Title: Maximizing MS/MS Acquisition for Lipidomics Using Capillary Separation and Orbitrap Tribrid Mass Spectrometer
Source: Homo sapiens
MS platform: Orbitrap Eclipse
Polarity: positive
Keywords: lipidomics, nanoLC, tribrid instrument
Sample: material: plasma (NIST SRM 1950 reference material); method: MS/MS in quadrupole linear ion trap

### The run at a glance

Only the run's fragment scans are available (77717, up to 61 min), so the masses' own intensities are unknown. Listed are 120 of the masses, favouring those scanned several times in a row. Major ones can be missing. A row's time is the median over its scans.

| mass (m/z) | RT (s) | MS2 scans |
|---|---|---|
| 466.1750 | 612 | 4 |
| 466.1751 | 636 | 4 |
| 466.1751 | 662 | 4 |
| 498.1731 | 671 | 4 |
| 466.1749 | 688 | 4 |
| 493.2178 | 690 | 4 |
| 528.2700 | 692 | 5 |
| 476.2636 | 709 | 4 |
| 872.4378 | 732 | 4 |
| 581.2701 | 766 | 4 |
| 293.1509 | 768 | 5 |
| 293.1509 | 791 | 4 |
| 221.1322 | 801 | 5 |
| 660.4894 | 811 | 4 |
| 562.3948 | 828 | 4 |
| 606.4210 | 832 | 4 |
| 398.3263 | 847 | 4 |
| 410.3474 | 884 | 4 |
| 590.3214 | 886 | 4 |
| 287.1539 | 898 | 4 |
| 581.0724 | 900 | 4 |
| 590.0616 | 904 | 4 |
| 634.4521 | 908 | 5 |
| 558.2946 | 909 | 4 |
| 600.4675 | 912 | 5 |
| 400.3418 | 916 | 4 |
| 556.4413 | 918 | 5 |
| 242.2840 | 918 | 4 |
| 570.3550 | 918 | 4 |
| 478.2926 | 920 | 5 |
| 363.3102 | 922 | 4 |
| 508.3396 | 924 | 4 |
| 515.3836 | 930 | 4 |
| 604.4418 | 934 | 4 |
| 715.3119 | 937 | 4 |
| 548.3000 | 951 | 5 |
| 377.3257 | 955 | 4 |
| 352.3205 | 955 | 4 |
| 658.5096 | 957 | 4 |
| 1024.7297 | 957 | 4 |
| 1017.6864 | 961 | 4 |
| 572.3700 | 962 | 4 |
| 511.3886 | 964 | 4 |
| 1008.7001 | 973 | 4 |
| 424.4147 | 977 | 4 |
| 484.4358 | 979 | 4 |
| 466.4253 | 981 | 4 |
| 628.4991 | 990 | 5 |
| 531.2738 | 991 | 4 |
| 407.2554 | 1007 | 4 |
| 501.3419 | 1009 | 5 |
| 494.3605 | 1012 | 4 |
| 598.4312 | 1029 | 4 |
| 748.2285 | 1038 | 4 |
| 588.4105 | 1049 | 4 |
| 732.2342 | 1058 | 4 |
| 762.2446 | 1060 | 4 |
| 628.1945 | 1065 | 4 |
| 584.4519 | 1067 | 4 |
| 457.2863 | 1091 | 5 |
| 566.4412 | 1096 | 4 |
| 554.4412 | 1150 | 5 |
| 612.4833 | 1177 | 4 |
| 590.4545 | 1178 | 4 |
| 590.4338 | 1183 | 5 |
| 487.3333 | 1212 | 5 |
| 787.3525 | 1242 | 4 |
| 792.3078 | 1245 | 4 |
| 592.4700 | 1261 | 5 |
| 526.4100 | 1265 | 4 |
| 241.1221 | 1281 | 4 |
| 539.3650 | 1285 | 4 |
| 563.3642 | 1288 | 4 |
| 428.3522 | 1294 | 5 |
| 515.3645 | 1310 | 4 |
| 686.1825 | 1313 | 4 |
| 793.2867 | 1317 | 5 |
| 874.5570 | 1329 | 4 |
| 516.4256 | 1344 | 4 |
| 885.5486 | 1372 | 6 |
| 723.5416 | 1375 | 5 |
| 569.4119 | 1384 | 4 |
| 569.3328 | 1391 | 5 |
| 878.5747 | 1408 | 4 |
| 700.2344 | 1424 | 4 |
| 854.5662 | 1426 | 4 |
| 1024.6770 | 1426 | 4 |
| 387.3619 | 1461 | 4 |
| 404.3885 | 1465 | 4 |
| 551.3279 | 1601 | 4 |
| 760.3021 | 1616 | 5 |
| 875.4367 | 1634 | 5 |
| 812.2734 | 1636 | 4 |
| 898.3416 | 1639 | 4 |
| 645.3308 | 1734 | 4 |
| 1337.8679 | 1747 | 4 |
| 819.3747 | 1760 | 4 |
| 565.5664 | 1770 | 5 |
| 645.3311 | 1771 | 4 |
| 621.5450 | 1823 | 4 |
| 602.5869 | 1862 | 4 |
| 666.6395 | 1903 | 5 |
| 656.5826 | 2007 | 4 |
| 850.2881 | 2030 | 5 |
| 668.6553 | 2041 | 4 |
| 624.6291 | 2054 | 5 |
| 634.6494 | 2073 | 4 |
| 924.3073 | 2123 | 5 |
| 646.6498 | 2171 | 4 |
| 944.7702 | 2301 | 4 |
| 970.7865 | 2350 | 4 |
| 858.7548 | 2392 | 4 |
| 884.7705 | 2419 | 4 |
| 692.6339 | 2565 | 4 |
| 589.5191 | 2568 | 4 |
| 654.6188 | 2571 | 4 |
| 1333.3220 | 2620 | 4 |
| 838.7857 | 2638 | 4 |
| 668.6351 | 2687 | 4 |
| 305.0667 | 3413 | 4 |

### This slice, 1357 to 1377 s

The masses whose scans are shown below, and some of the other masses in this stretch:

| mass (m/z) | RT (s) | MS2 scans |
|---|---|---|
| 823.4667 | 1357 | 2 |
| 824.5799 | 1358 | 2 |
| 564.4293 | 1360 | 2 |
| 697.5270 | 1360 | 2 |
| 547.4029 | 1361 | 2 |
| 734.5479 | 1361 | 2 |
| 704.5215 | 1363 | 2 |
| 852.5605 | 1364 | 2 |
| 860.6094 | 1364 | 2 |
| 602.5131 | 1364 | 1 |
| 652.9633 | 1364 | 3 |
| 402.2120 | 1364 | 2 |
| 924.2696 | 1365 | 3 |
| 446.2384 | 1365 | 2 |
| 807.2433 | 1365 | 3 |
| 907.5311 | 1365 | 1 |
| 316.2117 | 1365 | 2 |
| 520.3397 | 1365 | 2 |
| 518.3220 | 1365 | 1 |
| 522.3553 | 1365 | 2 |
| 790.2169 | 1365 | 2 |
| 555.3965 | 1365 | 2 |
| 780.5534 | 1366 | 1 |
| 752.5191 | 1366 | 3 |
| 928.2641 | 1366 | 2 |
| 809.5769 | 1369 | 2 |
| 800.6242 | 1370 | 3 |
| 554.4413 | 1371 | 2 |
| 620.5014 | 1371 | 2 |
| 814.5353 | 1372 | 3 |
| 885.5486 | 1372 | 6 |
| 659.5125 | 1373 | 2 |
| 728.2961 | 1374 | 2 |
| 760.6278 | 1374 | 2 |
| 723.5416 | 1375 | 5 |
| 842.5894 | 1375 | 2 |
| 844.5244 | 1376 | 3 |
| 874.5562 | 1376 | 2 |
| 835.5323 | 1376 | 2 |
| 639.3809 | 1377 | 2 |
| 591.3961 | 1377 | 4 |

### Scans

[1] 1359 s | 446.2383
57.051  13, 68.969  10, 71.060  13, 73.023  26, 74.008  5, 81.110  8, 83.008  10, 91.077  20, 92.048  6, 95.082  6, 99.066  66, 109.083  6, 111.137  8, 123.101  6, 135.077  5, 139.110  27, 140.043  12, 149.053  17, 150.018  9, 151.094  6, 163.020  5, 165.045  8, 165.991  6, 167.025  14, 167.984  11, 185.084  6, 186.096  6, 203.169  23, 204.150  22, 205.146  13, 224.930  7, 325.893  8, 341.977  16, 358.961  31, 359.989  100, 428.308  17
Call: Unknown.

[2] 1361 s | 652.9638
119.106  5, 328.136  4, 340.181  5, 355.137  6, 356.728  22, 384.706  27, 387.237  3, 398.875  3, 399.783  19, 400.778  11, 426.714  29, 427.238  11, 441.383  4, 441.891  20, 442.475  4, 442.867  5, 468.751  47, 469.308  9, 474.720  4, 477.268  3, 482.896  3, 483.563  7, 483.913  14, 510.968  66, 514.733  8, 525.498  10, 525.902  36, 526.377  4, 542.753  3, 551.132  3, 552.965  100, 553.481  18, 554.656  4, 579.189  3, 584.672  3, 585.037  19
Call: Likely inorganic or metal-containing ion. (p = 0.65)

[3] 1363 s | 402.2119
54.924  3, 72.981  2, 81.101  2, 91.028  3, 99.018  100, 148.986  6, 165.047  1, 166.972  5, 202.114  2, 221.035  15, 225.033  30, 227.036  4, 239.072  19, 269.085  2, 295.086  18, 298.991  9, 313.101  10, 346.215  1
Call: Tentative composition C19H32NO8+. This scan alone may not settle the call. Some main peaks are unassigned, so the spectrum may be mixed.

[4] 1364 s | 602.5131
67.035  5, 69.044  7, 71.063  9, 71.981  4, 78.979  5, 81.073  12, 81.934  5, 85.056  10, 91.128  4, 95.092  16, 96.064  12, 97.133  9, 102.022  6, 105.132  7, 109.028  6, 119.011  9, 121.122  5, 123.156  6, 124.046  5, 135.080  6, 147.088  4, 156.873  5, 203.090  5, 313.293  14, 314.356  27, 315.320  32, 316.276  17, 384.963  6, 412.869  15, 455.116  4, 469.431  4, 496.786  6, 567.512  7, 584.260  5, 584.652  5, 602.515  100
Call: No annotation.

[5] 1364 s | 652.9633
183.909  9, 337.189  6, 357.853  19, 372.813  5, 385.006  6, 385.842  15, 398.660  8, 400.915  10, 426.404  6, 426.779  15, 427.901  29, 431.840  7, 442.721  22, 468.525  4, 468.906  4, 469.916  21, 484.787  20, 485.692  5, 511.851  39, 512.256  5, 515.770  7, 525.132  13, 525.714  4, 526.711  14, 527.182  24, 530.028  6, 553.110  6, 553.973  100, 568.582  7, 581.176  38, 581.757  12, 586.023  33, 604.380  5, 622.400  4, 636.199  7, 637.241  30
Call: Likely inorganic or metal-containing ion. (p = 0.65)

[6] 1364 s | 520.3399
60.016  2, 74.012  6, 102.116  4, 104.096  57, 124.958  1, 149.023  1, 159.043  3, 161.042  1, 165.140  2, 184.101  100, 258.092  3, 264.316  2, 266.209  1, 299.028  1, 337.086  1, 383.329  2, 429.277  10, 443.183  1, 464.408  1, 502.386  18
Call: Composition C26H51NO7P+; not identified further. (p = 0.98) Class: Glycerophospholipids. This scan alone may not settle the call.

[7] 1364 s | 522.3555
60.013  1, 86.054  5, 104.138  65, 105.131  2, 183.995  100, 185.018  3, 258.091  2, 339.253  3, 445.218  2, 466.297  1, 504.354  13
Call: Tentative composition C26H53NO7P+.

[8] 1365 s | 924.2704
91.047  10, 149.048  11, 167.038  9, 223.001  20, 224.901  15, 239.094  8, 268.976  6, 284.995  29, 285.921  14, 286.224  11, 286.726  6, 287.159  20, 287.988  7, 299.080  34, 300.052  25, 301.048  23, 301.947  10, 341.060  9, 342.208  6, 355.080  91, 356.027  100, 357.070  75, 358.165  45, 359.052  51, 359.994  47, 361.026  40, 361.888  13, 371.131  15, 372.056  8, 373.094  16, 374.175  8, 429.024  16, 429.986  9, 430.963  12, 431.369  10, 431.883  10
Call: Likely siloxane background ion. This scan alone may not settle the call. (p = 0.93)

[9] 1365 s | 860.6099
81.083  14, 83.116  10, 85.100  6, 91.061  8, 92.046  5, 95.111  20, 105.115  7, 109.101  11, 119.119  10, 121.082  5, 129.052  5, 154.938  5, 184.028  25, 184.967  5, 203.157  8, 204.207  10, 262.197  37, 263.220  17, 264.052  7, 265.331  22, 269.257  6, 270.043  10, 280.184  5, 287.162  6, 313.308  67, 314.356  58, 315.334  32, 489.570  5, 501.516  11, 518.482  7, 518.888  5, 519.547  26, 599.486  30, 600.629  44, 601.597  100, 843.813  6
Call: Composition C46H86NO13+; not identified further. This scan alone may not settle the call.

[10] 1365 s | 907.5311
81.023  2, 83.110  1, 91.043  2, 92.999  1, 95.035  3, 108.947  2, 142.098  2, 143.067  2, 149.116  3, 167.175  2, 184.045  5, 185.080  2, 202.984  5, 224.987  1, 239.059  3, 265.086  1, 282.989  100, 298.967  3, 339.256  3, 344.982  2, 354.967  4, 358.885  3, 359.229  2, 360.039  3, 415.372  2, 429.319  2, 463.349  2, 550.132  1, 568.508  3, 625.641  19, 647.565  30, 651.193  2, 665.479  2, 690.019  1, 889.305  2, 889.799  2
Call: Composition C47H81NaO13P+; not identified further. This scan alone may not settle the call.

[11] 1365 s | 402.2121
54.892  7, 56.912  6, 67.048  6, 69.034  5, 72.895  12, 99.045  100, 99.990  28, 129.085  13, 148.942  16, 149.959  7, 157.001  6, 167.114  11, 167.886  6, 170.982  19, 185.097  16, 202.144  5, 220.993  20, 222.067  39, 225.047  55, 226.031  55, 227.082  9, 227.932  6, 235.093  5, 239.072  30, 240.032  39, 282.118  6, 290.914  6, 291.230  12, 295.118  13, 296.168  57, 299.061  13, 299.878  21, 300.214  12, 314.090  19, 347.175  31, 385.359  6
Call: Tentative composition C19H32NO8+. Some main peaks are unassigned, so the spectrum may be mixed.

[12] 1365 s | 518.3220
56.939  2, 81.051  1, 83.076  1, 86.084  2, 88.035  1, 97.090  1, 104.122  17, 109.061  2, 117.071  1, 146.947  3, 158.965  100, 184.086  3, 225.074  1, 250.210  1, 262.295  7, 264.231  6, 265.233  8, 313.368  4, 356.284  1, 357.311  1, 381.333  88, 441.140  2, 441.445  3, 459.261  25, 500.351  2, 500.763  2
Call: Composition C24H50NNaO7P+; not identified further. Another ion of the same compound would help confirm this. Some main peaks are unassigned, so the spectrum may be mixed.

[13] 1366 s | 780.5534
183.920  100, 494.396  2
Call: Tentative composition C44H79NO8P+. Some main peaks are unassigned, so the spectrum may be mixed.

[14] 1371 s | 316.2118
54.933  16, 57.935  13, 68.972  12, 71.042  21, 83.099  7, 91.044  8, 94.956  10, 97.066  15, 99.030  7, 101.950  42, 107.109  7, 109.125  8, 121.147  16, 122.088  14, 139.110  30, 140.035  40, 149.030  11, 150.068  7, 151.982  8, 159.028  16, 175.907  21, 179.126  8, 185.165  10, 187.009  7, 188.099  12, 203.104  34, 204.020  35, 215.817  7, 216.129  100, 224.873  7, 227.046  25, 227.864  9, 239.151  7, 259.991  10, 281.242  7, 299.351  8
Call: Tentative composition C16H30NO5+. This scan alone may not settle the call. Some main peaks are unassigned, so the spectrum may be mixed.

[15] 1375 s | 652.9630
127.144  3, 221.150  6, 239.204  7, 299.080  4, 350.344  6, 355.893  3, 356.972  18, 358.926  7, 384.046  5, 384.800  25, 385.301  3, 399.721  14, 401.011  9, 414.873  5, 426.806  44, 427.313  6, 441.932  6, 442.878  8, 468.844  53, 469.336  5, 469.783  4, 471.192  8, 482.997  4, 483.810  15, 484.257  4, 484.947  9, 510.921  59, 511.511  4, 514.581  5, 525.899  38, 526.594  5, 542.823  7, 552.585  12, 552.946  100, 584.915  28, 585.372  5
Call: Likely inorganic or metal-containing ion. (p = 0.65)

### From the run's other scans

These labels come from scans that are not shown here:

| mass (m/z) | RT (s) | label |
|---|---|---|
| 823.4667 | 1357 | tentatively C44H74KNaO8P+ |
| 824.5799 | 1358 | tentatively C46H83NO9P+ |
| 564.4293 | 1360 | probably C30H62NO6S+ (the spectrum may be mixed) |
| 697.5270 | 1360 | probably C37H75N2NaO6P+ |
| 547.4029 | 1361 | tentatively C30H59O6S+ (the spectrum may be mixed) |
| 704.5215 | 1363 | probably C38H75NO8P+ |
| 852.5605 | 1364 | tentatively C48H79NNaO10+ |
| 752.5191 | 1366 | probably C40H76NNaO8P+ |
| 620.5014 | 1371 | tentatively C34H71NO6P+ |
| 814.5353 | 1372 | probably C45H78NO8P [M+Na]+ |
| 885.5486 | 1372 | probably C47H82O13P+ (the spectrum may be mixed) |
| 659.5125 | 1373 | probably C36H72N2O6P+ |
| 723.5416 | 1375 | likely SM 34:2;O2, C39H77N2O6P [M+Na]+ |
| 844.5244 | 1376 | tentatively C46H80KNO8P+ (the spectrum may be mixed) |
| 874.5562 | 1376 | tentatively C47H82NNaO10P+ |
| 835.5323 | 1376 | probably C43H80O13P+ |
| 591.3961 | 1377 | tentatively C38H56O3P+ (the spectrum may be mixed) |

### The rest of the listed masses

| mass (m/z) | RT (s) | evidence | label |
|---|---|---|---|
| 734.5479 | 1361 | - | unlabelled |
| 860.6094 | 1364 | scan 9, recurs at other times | probably C46H86NO13+ (perhaps background, or a peak's tail) |
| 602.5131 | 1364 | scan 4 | unlabelled |
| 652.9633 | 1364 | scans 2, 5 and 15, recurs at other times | probably an inorganic or metal-containing ion (perhaps background, or a peak's tail) |
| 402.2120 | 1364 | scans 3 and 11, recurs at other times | tentatively C19H32NO8+ (the spectrum may be mixed) (perhaps background, or a peak's tail) |
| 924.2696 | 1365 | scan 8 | probably a siloxane background ion |
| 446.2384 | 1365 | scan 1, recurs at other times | unlabelled (perhaps background, or a peak's tail) |
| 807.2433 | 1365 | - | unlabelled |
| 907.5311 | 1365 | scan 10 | probably C47H81NaO13P+ |
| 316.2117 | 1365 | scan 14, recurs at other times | tentatively C16H30NO5+ (the spectrum may be mixed) (perhaps background, or a peak's tail) |
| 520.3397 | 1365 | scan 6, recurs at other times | probably C26H51NO7P+ (perhaps background, or a peak's tail) |
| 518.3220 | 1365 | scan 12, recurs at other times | probably C24H50NNaO7P+ (the spectrum may be mixed) (perhaps background, or a peak's tail) |
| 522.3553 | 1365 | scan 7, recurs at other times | tentatively C26H53NO7P+ (perhaps background, or a peak's tail) |
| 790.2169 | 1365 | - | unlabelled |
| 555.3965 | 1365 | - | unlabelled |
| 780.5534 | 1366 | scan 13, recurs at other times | tentatively C44H79NO8P+ (the spectrum may be mixed) (perhaps background, or a peak's tail) |
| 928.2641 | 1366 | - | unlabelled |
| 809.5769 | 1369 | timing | probably [M+NH4]+ of the molecule that gives 814.5353 (C45H78NO8P) |
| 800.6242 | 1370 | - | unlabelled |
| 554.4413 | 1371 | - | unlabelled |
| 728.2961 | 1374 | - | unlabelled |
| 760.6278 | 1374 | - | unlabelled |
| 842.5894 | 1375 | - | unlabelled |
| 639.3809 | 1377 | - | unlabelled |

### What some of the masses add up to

- At 1372 s, 2 masses probably come from one molecule, C45H78NO8P: 814.5353 [M+Na]+ and 809.5769 [M+NH4]+.